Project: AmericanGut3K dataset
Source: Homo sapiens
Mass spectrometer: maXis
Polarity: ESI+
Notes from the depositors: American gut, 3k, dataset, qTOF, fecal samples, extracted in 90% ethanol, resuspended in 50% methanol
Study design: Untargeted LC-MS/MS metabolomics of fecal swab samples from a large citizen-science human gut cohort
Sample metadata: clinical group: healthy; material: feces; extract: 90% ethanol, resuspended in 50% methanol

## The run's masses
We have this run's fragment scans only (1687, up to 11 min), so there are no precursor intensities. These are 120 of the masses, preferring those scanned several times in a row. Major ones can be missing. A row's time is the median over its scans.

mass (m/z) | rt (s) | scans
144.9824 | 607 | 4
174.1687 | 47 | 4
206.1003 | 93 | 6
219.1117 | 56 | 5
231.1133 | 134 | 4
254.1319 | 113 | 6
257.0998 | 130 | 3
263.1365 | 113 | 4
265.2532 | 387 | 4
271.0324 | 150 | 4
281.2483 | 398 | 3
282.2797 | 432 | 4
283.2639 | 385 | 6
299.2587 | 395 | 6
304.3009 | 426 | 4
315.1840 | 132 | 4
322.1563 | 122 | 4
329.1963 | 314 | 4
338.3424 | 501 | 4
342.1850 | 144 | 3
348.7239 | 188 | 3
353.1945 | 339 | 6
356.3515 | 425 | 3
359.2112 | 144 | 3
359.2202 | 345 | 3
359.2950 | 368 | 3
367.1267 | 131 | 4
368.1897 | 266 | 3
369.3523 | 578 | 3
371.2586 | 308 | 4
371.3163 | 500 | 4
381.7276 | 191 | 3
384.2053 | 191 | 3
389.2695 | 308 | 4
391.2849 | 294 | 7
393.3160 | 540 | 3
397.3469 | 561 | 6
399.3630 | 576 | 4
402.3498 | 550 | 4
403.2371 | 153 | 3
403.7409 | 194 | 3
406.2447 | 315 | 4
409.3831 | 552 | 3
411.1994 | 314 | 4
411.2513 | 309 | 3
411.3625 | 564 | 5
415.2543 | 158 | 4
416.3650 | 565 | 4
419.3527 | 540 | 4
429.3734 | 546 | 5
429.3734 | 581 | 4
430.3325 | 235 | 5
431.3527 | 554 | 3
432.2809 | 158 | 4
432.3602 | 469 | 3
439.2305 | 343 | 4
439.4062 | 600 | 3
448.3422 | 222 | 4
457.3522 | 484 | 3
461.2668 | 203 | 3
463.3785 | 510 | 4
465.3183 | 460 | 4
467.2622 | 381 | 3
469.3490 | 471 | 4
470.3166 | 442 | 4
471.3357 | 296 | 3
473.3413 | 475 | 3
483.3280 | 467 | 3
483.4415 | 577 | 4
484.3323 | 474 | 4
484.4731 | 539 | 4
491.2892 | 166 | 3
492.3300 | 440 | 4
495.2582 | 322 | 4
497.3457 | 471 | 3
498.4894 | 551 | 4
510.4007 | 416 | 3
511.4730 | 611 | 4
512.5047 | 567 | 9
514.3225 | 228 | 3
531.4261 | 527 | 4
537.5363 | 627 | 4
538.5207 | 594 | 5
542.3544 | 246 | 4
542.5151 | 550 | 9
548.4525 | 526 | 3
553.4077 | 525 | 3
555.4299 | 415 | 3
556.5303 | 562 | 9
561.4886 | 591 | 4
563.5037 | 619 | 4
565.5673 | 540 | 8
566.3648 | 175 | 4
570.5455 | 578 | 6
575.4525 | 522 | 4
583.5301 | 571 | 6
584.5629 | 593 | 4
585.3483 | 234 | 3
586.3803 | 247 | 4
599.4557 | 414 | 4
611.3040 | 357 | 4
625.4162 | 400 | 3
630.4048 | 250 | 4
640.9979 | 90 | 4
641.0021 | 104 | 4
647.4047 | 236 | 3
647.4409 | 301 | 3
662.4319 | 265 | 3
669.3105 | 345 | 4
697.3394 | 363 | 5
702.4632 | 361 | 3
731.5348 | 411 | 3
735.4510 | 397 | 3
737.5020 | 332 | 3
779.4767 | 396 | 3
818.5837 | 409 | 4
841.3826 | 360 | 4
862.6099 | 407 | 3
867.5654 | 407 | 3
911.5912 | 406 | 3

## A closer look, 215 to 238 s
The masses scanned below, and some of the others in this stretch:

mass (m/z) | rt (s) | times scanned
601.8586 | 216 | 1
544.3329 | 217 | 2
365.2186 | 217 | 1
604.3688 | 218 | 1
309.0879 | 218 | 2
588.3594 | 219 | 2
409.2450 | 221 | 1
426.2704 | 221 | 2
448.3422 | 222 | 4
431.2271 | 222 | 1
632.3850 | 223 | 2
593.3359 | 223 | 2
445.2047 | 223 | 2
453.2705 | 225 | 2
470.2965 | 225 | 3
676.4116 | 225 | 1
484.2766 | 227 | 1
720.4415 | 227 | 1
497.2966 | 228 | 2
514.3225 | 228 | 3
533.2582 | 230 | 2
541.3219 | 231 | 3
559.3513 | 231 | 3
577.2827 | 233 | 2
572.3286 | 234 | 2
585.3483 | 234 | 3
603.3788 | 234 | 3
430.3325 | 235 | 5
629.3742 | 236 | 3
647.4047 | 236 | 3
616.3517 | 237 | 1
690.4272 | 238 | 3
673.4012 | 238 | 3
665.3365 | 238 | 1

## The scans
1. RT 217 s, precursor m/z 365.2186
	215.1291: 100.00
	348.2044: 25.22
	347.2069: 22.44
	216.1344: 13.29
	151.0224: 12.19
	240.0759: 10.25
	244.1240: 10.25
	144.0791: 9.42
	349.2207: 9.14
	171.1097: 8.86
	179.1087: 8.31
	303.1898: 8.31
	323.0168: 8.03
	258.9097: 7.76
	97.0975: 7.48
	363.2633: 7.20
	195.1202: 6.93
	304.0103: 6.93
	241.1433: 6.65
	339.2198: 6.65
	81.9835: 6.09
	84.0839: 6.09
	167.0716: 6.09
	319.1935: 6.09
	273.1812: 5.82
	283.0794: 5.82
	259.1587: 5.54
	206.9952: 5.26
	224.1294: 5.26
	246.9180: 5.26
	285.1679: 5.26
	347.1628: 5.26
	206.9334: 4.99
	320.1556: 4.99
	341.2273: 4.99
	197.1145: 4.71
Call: Losses from the precursor: H2O to 347.2069. Ranked ion formulas (unconfirmed): C18H29N4O4+ 0.25. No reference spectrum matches.

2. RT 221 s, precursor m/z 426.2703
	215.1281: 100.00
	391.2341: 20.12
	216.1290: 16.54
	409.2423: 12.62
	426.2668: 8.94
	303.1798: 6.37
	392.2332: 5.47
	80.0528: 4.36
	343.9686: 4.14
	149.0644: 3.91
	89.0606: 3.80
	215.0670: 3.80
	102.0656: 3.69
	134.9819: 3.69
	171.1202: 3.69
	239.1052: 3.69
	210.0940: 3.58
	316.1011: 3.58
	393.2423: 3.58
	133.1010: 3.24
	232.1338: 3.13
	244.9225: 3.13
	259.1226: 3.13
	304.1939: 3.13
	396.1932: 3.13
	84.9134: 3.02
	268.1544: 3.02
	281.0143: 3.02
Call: C19H40NO9+; most likely C19H36O9 as [M+NH4]+. No structure assigned. A better scan would help confirm this.
Peak assignments: 426.2668 = C19H40NO9+ precursor; 391.2341 = C19H35O8+; 215.1281 = C11H19O4+
Candidates for C19H36O9 [M+NH4]+, with the chance of each: O=C(O)CCCCCCCC(=O)OCCOCCOCCOCCOCCO (in silico) 0.17; not listed 0.83

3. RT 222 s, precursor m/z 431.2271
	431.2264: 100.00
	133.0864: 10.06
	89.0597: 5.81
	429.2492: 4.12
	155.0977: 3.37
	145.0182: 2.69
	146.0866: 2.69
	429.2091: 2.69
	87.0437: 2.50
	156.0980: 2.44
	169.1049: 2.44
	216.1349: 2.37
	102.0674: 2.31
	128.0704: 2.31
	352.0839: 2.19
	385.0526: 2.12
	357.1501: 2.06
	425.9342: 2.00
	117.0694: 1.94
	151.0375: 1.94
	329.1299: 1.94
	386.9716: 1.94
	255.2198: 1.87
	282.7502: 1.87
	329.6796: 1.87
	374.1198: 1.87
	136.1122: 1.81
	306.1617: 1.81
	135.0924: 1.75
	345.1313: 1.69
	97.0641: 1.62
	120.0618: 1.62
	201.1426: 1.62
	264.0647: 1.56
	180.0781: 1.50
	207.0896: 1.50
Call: Appears at about the same time as scan 2, and the two masses fit one molecule, C19H36O9, as [M+NH4]+ there and [M+Na]+ here. The ion is then C19H36NaO9+.

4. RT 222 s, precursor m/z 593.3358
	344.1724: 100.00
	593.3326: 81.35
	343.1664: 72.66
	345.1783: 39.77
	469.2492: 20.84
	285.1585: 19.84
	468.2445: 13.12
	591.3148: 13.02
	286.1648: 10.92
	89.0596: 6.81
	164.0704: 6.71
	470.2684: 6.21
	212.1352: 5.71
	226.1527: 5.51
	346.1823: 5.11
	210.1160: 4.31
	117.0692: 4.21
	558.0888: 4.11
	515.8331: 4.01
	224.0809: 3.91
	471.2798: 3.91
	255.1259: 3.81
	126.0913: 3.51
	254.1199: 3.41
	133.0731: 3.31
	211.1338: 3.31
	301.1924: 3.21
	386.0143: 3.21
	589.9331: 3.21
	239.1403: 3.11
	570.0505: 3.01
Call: C33H45N4O6+; most likely C33H44N4O6 as [M+H]+. No structure assigned. Likely class: Tetrapyrroles and derivatives.
Peak assignments: 593.3326 = C33H45N4O6+ precursor; 469.2492 = C30H33N2O3+; 344.1724 = C19H24N2O4+•; 343.1664 = C19H23N2O4+; 286.1648 = C14H24NO5+; 164.0704 = C9H10NO2+; 117.0692 = C9H9+
Candidates for C33H44N4O6 [M+H]+, with the chance of each: CCC1=C(C)C(=O)NC1CC1=NC(=Cc2[nH]c(CC3NC(=O)C(CC)C3C)c(C)c2CCC(=O)O)C(CCC(=O)O)=C1C (in silico) 0.12; CCC=C(C)C(Cc1[nH]c(C=C2N=C(CC3NC(=O)C(C)=C3CC)C(C)=C2CCC(=O)O)c(CCC(=O)O)c1C)NC=O 0.04; not listed 0.84

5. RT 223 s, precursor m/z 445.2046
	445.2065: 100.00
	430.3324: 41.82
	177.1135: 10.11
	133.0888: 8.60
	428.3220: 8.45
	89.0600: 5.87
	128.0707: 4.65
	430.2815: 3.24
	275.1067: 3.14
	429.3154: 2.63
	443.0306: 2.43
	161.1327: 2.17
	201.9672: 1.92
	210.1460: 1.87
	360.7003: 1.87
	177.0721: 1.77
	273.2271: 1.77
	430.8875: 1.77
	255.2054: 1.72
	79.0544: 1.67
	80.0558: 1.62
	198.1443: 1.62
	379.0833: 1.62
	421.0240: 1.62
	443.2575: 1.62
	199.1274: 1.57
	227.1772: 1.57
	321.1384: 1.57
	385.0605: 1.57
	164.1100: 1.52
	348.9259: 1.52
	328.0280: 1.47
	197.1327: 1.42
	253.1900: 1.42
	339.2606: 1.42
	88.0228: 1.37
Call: Small ions: 161.1327 C12H17+, 128.0707 C6H10NO2+, 89.0600 C4H9O2+. Formula: undetermined. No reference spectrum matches.

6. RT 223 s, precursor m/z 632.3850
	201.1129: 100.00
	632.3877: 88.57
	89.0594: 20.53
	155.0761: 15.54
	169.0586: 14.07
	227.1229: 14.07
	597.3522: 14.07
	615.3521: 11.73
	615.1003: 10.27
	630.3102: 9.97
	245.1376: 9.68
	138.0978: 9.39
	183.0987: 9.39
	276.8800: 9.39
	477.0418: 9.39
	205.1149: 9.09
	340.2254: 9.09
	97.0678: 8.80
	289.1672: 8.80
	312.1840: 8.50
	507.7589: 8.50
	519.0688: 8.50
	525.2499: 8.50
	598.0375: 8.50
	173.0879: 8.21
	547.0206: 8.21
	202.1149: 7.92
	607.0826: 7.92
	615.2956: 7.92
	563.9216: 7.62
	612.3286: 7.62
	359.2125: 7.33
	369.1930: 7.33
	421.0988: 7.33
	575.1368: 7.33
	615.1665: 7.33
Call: C28H58NO14+; most likely C28H54O14 as [M+NH4]+. No structure assigned. A better scan would help confirm this.
Peak assignments: 632.3877 = C28H58NO14+ precursor; 201.1129 = C10H17O4+; 89.0594 = C4H9O2+
Candidates for C28H54O14 [M+NH4]+, with the chance of each: O=C(CCCCCCC(=O)OCCOCCOCCOCCOCCO)OCCOCCOCCOCCOCCO (in silico) 0.10; O=C(O)CCCCCCC(=O)OCCOCCOCCOCCOCCOCCOCCOCCOCCOCCO (in silico) 0.04; not listed 0.86

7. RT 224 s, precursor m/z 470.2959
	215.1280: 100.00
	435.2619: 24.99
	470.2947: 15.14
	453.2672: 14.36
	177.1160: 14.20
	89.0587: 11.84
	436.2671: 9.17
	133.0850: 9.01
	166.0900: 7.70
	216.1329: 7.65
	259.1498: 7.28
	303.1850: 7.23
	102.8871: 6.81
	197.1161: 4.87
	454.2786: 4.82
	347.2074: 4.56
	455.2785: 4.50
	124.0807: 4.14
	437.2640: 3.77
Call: C21H44NO10+; most likely C21H40O10 as [M+NH4]+. No structure assigned. A better scan would help confirm this.
Peak assignments: 470.2947 = C21H44NO10+ precursor; 215.1280 = C11H19O4+; 177.1160 = C11H15NO+•
Candidates for C21H40O10 [M+NH4]+, with the chance of each: O=C(O)CCCCCCCC(=O)OCCOCCOCCOCCOCCOCCO (in silico) 0.15; not listed 0.85

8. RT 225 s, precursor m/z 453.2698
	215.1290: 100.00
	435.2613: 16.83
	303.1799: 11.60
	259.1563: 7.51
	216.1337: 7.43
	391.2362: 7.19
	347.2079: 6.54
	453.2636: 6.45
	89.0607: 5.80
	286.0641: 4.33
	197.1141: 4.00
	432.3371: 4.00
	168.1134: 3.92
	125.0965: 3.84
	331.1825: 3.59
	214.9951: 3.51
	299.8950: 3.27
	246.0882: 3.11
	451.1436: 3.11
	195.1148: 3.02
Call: Comes out with scan 7, and together they fit one molecule, C21H40O10, as [M+NH4]+ there and [M+H]+ here. So this ion is probably C21H41O10+.
Peak assignments: 347.2079 = C17H31O7+; 303.1799 = C15H27O6+; 215.1290 = C11H19O4+; 89.0607 = C4H9O2+
Candidates for C21H40O10 [M+H]+, with the chance of each: O=C(O)CCCCCCCC(=O)OCCOCCOCCOCCOCCOCCO (in silico) 0.16; not listed 0.84

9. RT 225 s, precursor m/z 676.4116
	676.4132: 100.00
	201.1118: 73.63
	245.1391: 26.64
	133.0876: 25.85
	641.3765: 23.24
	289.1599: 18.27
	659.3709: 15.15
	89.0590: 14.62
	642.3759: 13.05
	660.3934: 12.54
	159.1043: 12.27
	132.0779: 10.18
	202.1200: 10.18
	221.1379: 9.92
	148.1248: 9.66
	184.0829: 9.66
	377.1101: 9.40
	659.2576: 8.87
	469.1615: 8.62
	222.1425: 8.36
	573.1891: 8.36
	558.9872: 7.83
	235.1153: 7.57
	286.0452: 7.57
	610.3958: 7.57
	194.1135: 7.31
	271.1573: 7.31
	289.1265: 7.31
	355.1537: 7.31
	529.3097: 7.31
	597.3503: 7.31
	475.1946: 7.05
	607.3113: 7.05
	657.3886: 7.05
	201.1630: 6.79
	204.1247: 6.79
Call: Best ion formula, uncertain: C30H62NO15+. Another ion of the same compound would help confirm this.
Peak assignments: 676.4132 = C30H62NO15+ precursor; 641.3765 = C30H57O14+; 597.3503 = C28H53O13+; 355.1537 = C21H23O5+; 289.1599 = C21H21O+; 245.1391 = C12H21O5+; 221.1379 = C10H21O5+; 201.1118 = C10H17O4+; 159.1043 = C11H13N+•; 148.1248 = C11H16+•; 89.0590 = C4H9O2+

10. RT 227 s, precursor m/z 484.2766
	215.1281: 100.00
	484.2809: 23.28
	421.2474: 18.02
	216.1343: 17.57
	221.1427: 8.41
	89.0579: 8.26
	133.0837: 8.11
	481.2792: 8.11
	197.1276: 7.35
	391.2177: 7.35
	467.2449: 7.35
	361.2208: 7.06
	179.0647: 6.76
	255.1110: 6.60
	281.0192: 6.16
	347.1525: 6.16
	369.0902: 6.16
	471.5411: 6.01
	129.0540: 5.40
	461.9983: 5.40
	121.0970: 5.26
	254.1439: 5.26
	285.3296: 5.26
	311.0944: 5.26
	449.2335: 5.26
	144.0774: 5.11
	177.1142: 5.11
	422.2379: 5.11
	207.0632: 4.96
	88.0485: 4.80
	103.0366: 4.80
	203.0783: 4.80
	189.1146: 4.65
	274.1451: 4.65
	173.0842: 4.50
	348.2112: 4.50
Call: Small ions: 144.0774 C5H10N3O2+, 121.0970 C4H13N2O2+. Formula: undetermined. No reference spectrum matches.

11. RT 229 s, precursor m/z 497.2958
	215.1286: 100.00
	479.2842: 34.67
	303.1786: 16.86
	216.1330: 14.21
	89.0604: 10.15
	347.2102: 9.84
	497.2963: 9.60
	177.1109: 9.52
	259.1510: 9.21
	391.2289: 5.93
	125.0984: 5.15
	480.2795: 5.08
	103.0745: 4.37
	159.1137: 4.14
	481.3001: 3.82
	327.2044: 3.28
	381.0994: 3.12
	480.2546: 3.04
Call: Best ion formula, uncertain: C23H45O11+. A better scan would help confirm this.
Peak assignments: 497.2963 = C23H45O11+ precursor; 479.2842 = C23H43O10+; 215.1286 = C11H19O4+; 103.0745 = C5H11O2+; 89.0604 = C4H9O2+
Candidates for C23H44O11 [M+H]+, with the chance of each: C#CCOCCOCCOCCOCCOCCOCCOCCOCCOCCOCCO 0.15; not listed 0.85

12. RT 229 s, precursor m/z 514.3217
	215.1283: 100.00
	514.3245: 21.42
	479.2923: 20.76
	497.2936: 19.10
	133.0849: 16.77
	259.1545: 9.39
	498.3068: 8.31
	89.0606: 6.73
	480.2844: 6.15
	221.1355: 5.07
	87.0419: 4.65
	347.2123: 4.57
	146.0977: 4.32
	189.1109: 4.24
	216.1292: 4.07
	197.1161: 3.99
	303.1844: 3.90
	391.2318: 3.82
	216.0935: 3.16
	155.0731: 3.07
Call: C23H48NO11+; most likely C23H44O11 as [M+NH4]+. No structure assigned. A better scan would help confirm this.
Peak assignments: 514.3245 = C23H48NO11+ precursor; 259.1545 = C13H23O5+; 215.1283 = C11H19O4+; 89.0606 = C4H9O2+
Candidates for C23H44O11 [M+NH4]+, with the chance of each: O=C(O)CCCCCCCC(=O)OCCOCCOCCOCCOCCOCCOCCO (in silico) 0.12; O=C(CCCCCCCC(=O)OCCOCCOCCOCCO)OCCOCCOCCO (in silico) 0.05; not listed 0.83

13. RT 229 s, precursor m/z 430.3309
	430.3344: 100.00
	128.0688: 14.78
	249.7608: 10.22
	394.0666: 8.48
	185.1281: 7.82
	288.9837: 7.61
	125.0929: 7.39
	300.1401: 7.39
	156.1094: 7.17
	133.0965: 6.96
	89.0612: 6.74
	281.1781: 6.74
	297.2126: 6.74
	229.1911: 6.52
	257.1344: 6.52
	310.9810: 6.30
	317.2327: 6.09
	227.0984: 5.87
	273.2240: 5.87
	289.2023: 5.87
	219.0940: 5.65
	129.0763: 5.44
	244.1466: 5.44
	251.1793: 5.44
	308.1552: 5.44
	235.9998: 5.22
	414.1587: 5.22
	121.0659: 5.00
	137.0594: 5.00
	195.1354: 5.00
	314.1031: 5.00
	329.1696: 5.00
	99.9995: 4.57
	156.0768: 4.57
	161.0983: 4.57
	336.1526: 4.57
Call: Best ion formula, uncertain: C27H44NO3+. A better scan would help confirm this.

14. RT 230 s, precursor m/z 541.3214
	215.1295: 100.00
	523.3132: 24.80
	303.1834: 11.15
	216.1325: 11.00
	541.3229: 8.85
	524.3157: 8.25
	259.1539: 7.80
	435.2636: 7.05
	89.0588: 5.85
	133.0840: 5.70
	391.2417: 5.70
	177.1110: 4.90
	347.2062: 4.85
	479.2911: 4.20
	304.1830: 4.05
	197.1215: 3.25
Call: Best ion formula, uncertain: C25H49O12+. A better scan would help confirm this.

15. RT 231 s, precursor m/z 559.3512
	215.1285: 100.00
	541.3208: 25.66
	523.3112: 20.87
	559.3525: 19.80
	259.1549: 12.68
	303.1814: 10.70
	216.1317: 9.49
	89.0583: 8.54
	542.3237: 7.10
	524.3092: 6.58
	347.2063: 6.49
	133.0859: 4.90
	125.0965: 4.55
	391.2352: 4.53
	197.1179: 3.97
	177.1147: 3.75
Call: Ranked ion formulas (unconfirmed): C30H47N4O6+ 0.13. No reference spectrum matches.

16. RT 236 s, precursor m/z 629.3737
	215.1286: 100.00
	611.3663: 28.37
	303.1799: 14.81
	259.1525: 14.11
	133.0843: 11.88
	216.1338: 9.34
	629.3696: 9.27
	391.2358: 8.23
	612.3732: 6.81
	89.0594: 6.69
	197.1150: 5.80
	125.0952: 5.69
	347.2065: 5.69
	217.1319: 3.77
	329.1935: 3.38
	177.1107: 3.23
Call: C29H57O14+; most likely C29H56O14 as [M+H]+. No structure assigned. A better scan would help confirm this.
Peak assignments: 629.3696 = C29H57O14+ precursor; 611.3663 = C29H55O13+; 347.2065 = C17H31O7+; 303.1799 = C15H27O6+; 215.1286 = C11H19O4+; 89.0594 = C4H9O2+
Candidates for C29H56O14 [M+H]+, with the chance of each: C#CCOCCOCCOCCOCCOCCOCCOCCOCCOCCOCCOCCOCCOCCO 0.35; not listed 0.65

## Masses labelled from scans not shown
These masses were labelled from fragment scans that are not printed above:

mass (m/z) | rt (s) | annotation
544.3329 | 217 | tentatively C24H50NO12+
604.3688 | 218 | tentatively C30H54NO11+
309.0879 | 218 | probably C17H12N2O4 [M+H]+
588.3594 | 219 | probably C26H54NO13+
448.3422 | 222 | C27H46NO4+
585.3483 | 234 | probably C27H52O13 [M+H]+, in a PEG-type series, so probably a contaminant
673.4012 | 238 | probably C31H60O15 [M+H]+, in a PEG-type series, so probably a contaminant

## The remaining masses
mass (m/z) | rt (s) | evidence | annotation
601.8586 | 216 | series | probably an ethoxylated polymer, in a series with steps of C2H4O
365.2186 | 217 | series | probably an ethoxylated polymer, in a series with steps of C2H4O
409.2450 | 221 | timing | probably [M+H]+ of the molecule that gives 426.2704 (C19H36O9)
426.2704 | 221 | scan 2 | probably C19H36O9 [M+NH4]+
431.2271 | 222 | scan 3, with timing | probably [M+Na]+ of the molecule that gives 426.2704 (C19H36O9)
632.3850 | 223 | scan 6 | probably C28H54O14 [M+NH4]+
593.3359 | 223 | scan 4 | probably C33H44N4O6 [M+H]+
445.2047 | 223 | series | probably an ethoxylated polymer, in a series with steps of C2H4O
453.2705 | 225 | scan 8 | probably C21H40O10 [M+H]+, in a PEG-type series, so probably a contaminant
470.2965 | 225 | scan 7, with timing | probably [M+NH4]+ of the molecule that gives 453.2705 (C21H40O10), in a PEG-type series, so probably a contaminant
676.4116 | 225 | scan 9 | tentatively C30H62NO15+
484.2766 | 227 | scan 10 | no label
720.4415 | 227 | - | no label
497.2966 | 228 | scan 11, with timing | probably [M+H]+ of the molecule that gives 514.3225 (C23H44O11)
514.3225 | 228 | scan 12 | probably C23H44O11 [M+NH4]+
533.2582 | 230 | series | probably an ethoxylated polymer, in a series with steps of C2H4O
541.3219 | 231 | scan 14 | tentatively C25H49O12+, in a PEG-type series, so probably a contaminant
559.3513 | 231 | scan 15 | no label
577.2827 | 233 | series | probably an ethoxylated polymer, in a series with steps of C2H4O
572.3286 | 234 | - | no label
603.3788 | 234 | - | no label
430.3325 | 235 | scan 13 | tentatively C27H44NO3+
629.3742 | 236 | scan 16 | probably C29H56O14 [M+H]+, in a PEG-type series, so probably a contaminant
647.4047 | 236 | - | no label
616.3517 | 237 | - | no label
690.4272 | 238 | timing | probably [M+NH4]+ of the molecule that gives 673.4012 (C31H60O15), in a PEG-type series, so probably a contaminant
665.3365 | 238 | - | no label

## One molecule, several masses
- At 221 s, 3 masses probably come from one molecule, C19H36O9: 426.2704 [M+NH4]+, 409.2450 [M+H]+ and 431.2271 [M+Na]+.
- At 225 s, 2 masses probably come from one molecule, C21H40O10, in a PEG-type series, so probably a contaminant: 453.2705 [M+H]+ and 470.2965 [M+NH4]+.
- At 228 s, 2 masses probably come from one molecule, C23H44O11: 514.3225 [M+NH4]+ and 497.2966 [M+H]+.
- At 238 s, 2 masses probably come from one molecule, C31H60O15, in a PEG-type series, so probably a contaminant: 673.4012 [M+H]+ and 690.4272 [M+NH4]+.